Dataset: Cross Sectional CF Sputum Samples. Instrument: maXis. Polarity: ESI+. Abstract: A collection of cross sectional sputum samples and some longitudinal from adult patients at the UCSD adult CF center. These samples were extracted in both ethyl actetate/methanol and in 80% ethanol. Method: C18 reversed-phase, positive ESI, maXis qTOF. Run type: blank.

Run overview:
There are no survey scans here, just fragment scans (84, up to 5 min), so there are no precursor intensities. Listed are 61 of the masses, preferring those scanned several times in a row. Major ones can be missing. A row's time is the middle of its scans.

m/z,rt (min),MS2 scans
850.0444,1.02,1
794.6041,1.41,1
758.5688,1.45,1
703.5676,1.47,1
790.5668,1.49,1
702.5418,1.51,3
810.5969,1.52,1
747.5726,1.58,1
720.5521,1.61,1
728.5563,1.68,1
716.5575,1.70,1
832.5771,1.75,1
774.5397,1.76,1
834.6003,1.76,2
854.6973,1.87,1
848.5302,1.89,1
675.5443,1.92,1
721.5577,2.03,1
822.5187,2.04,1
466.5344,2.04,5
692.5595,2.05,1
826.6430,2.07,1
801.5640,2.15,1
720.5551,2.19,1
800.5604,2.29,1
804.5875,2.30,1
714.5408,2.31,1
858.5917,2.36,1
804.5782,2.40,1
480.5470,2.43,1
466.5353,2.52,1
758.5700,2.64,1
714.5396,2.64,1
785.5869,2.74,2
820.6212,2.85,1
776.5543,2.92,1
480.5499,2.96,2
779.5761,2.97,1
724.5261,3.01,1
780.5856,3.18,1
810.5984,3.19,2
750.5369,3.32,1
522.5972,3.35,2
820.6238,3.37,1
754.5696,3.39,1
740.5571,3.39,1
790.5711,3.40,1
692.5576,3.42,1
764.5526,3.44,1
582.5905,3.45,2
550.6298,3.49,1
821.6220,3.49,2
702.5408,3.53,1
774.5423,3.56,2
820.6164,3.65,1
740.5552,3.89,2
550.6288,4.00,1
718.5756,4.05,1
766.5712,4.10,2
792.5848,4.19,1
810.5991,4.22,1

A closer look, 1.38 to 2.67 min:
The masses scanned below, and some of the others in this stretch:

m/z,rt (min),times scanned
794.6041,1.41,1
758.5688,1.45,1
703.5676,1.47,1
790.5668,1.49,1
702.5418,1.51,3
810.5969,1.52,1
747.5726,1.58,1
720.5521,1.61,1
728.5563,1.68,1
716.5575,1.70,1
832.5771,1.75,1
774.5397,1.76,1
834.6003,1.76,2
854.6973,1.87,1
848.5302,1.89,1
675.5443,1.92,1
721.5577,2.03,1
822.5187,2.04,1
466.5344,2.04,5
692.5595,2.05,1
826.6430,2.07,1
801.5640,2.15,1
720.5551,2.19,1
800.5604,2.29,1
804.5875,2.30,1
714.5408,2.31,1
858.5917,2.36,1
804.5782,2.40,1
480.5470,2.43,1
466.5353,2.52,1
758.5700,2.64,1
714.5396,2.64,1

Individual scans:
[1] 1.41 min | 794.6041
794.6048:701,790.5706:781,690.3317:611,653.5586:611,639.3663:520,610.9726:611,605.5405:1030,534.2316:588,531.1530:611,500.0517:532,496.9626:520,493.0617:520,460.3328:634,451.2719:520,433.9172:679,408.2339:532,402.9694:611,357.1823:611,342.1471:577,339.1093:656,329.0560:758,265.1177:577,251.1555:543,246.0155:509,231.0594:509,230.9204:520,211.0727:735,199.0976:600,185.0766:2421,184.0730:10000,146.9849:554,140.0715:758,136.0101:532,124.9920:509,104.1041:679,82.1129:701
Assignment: Likely the lipid PC O-38:5 (C46H84NO7P, [M+H]+).
Annotated peaks:
794.6048 = C46H85NO7P+ (precursor)
246.0155 = C8H9NO6P+
211.0727 = C7H16O5P+
199.0976 = C10H15O4+
140.0715 = C7H10NO2+

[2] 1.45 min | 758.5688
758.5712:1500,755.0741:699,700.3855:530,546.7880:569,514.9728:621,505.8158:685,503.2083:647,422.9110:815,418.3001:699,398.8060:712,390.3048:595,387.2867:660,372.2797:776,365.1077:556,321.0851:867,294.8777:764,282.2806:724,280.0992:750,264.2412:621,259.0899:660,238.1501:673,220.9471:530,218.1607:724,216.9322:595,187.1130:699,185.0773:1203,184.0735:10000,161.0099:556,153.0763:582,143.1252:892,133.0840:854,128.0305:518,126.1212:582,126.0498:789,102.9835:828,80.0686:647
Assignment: phosphatidylcholine; PC 34:2; C42H80NO8P; [M+H]+. Sum composition; the individual chains are not resolved.
Annotated peaks:
758.5712 = C42H81NO8P+ (precursor)
387.2867 = C25H39O3+
282.2806 = C18H36NO+
187.1130 = C13H15O+
153.0763 = C5H13O5+

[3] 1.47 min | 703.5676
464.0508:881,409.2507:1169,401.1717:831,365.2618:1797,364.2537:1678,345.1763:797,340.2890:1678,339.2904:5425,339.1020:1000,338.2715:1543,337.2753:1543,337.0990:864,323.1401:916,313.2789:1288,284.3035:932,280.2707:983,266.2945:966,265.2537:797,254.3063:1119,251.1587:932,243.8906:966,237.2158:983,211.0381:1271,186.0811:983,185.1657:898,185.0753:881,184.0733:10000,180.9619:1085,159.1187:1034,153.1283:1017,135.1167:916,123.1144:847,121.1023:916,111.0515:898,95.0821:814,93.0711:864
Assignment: By mass alone: 153.1283 C10H17O+, 135.1167 C10H15+.

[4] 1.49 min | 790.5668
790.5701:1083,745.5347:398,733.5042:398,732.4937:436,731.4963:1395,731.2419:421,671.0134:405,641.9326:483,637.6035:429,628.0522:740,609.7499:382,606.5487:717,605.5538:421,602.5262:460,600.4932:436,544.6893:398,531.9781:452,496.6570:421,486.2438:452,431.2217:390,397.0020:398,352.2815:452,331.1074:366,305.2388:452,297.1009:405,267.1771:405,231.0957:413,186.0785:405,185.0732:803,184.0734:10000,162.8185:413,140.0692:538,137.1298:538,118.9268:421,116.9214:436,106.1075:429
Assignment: Tentative composition C44H82NNaO7P+. This ion alone may not settle the call.
Annotated peaks:
790.5701 = C44H82NNaO7P+ (precursor)
732.4937 = C40H72NNaO7P+
731.4963 = C41H73NaO7P+
352.2815 = C19H39NNaO3+
140.0692 = C5H11NNaO2+

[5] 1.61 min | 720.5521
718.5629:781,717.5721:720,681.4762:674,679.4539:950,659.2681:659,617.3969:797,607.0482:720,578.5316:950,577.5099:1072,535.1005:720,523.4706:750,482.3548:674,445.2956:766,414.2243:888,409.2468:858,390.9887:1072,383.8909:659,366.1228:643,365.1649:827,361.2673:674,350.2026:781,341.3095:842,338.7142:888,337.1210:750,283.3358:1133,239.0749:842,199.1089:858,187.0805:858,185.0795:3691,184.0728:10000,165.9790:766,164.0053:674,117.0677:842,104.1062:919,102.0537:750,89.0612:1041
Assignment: phosphatidylcholine; PC 31:0; C39H78NO8P; [M+H]+.
Annotated peaks:
523.4706 = C33H63O4+
414.2243 = C17H37NO8P+
283.3358 = C20H43+
199.1089 = C7H20O4P+
104.1062 = C5H14NO+

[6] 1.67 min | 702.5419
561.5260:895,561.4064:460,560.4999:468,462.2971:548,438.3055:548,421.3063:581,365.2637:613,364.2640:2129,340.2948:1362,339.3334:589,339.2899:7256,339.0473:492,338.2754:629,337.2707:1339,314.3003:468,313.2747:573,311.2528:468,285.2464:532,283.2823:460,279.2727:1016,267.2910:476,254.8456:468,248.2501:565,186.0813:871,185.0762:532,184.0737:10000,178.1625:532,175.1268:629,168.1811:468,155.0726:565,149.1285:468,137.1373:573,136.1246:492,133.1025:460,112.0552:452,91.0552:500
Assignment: Ion formula C39H77NO7P+; adduct and structure open. Class: Glycerophospholipids.
Annotated peaks:
561.5260 = C37H69O3+
462.2971 = C23H45NO6P+
421.3063 = C22H46O5P+
364.2640 = C25H34NO+
339.2899 = C21H39O3+
313.2747 = C19H37O3+
91.0552 = C7H7+

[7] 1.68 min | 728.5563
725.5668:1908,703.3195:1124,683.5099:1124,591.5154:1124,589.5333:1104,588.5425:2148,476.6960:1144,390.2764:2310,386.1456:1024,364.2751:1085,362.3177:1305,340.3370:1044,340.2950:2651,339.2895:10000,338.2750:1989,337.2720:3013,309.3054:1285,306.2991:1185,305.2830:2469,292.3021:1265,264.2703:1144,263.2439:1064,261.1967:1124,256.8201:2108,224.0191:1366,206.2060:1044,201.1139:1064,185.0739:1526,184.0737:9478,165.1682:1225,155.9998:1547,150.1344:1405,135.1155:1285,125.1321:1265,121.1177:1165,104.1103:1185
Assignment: Tentative composition C41H79NO7P+. Class: Glycerophospholipids.
Annotated peaks:
589.5333 = C35H74O4P+
339.2895 = C21H39O3+
337.2720 = C21H37O3+
305.2830 = C21H37O+
264.2703 = C18H34N+
201.1139 = C13H15NO+•
125.1321 = C9H17+

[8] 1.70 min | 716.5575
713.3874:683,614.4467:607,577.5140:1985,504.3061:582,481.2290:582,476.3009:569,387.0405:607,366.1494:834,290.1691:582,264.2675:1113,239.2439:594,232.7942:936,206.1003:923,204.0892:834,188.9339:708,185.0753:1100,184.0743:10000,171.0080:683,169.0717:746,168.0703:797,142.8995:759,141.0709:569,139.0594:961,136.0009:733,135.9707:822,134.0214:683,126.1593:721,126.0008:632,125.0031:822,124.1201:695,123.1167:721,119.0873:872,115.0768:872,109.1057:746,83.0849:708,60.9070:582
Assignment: Level 3: PC O-32:2 | C40H78NO7P | [M+H]+. Sum composition; the individual chains are not resolved.
Annotated peaks:
504.3061 = C25H47NO7P+
264.2675 = C18H34N+
141.0709 = C11H9+
123.1167 = C9H15+
83.0849 = C6H11+

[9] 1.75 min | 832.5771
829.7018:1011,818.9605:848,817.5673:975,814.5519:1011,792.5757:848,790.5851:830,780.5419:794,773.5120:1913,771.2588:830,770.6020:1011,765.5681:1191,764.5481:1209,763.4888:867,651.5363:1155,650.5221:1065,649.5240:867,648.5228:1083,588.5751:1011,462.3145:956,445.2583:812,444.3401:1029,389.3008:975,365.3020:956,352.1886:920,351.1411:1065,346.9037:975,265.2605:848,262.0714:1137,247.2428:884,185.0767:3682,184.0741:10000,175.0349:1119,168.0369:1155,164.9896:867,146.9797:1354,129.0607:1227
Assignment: Tentative composition C46H84NNaO8P+. This ion alone may not settle the call.
Annotated peaks:
773.5120 = C43H75NaO8P+
650.5221 = C37H74NNaO4P+
462.3145 = C27H45NO3P+
389.3008 = C23H42NaO3+
365.3020 = C21H42NaO3+
262.0714 = C13H12NO5+
247.2428 = C18H31+

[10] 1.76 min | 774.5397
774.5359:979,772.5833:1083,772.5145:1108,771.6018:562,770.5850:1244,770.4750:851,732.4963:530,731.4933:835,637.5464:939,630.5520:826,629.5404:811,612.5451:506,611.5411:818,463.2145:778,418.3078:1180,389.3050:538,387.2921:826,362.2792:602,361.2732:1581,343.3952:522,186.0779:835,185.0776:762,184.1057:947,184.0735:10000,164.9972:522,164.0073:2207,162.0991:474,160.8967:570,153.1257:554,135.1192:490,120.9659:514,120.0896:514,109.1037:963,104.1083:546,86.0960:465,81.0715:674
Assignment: Tentative composition C45H77NO7P+. Class: Glycerophospholipids.
Annotated peaks:
774.5359 = C45H77NO7P+ (precursor)
732.4963 = C42H71NO7P+
611.5411 = C41H71O3+
389.3050 = C25H41O3+
361.2732 = C23H37O3+
86.0960 = C5H12N+

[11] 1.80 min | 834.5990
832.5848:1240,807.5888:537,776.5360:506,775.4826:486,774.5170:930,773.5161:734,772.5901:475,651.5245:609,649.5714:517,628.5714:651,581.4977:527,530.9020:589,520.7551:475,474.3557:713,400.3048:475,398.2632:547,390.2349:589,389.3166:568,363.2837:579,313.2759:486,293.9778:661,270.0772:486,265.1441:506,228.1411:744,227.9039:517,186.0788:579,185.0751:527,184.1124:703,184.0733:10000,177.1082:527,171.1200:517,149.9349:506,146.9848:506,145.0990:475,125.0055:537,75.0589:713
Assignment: Ion C48H85NO8P+, likely [M+H]+ of C48H84NO8P; structure open. Class: Glycerophospholipids.
Annotated peaks:
807.5888 = C47H84O8P+
474.3557 = C29H48NO4+
400.3048 = C22H42NO5+
389.3166 = C22H46O3P+
270.0772 = C15H12NO4+
265.1441 = C15H21O4+
184.1124 = C13H14N+

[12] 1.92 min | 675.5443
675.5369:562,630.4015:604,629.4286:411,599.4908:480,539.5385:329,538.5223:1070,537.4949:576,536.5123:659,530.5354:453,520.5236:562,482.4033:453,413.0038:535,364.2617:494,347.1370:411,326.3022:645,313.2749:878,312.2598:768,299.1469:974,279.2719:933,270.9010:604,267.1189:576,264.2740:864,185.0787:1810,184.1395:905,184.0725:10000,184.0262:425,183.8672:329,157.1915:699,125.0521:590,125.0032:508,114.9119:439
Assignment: Lipid: SM 32:1;O2 (C37H75N2O6P, [M+H]+).
Annotated peaks:
675.5369 = C37H76N2O6P+ (precursor)
599.4908 = C34H68N2O4P+

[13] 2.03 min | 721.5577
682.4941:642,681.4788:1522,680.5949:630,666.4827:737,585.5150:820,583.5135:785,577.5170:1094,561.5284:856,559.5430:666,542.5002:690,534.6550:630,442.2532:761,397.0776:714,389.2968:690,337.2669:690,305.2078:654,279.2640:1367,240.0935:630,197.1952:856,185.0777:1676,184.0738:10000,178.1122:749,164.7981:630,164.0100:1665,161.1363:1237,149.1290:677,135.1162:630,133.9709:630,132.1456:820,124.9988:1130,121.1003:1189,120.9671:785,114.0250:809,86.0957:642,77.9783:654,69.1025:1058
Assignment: By mass alone: 135.1162 C10H15+, 86.0957 C5H12N+.

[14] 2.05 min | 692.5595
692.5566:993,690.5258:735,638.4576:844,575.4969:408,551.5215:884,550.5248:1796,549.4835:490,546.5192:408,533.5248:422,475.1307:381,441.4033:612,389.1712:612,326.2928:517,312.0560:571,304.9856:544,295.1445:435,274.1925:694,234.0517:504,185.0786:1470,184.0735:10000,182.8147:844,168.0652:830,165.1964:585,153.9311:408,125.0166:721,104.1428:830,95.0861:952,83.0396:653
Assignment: Lipid: PC O-30:0 (C38H78NO7P, [M+H]+). Only the total of carbons and double bonds is known.
Annotated peaks:
692.5566 = C38H79NO7P+ (precursor)
295.1445 = C16H24O3P+
234.0517 = C8H13NO5P+
168.0652 = C8H10NO3+
95.0861 = C7H11+

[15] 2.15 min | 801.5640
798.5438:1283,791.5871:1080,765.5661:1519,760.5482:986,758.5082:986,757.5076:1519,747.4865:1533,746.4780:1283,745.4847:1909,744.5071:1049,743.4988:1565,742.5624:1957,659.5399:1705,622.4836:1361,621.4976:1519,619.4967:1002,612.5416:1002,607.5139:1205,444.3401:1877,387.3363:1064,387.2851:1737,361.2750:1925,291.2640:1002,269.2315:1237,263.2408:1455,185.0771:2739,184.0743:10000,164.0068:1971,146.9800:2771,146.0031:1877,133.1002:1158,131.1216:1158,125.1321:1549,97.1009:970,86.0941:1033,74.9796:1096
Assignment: Precursor loses C6H12O6 to 621.4976. By mass alone: 125.1321 C9H17+, 97.1009 C7H13+.

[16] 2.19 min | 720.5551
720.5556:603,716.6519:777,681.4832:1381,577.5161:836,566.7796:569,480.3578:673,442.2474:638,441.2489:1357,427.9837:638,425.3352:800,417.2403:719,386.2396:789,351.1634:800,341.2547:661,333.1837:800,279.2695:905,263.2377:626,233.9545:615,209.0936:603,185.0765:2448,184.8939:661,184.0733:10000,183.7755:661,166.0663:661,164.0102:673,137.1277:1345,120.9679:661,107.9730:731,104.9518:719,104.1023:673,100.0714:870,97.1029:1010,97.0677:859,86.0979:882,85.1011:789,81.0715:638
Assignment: Fragments are those of a phosphatidylcholine. Mass fits PC 31:0, C39H78NO8P, as [M+H]+.
Annotated peaks:
720.5556 = C39H79NO8P+ (precursor)
577.5161 = C37H69O4+
279.2695 = C19H35O+
263.2377 = C18H31O+
209.0936 = C8H18O4P+
164.0102 = C4H7NO4P+
120.9679 = C2H2O4P+
85.1011 = C6H13+

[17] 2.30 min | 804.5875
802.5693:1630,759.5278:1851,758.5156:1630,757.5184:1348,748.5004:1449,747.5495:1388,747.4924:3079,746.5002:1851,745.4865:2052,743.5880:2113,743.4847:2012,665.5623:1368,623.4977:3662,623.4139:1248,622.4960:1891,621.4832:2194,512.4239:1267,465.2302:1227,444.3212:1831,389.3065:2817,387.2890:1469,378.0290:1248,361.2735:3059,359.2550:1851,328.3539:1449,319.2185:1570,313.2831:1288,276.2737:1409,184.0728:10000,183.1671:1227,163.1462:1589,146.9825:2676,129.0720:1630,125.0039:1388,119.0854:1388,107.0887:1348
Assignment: Tentative composition C47H83NO7P+. The call may need more than this one scan.

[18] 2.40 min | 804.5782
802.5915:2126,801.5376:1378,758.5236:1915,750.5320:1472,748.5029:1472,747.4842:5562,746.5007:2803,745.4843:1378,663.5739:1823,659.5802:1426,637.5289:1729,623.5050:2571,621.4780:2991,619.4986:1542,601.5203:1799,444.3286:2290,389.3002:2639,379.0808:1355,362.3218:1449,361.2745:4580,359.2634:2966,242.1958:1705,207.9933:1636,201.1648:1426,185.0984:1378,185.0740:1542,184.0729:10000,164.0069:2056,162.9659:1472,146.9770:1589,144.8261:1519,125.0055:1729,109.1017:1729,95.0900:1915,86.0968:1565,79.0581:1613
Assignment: By mass alone: 109.1017 C8H13+, 86.0968 C5H12N+.

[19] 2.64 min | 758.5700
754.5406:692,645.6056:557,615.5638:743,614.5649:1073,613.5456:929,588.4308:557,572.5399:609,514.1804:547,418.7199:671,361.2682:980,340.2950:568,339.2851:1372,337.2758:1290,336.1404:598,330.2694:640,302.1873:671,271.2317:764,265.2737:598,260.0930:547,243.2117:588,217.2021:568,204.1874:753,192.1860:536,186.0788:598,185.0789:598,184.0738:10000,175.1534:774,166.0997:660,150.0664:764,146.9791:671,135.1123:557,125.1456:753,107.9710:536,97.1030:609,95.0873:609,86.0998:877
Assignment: Likely the lipid PC 34:2 (C42H80NO8P, [M+H]+).
Annotated peaks:
614.5649 = C37H77NO3P+
572.5399 = C38H70NO2+
302.1873 = C15H29NO3P+
260.0930 = C14H14NO4+
243.2117 = C18H27+

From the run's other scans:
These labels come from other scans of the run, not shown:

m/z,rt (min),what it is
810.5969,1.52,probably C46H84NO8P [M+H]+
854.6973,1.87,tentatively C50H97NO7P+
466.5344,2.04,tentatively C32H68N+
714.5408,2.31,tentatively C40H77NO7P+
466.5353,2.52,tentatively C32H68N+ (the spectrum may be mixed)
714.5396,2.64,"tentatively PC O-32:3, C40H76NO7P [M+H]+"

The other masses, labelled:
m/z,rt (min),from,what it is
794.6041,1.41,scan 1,"likely PC O-38:5, C46H84NO7P [M+H]+"
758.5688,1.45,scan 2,"PC 34:2, C42H80NO8P [M+H]+"
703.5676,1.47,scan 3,unknown
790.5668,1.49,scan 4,tentatively C44H82NNaO7P+
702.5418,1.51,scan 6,C39H77NO7P+
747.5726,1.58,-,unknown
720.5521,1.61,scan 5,"PC 31:0, C39H78NO8P [M+H]+"
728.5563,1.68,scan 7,tentatively C41H79NO7P+
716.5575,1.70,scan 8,"PC O-32:2, C40H78NO7P [M+H]+"
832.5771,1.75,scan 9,tentatively C46H84NNaO8P+
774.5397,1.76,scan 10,tentatively C45H77NO7P+
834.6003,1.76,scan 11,probably C48H84NO8P [M+H]+
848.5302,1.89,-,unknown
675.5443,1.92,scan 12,"SM 32:1;O2, C37H75N2O6P [M+H]+"
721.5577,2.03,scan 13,unknown
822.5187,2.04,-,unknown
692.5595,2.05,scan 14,"PC O-30:0, C38H78NO7P [M+H]+"
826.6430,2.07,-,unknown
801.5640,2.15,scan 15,unknown
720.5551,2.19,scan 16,"PC 31:0, C39H78NO8P [M+H]+"
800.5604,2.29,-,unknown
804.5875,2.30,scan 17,tentatively C47H83NO7P+
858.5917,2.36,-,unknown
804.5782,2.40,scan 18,unknown
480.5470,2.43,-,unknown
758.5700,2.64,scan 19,"likely PC 34:2, C42H80NO8P [M+H]+"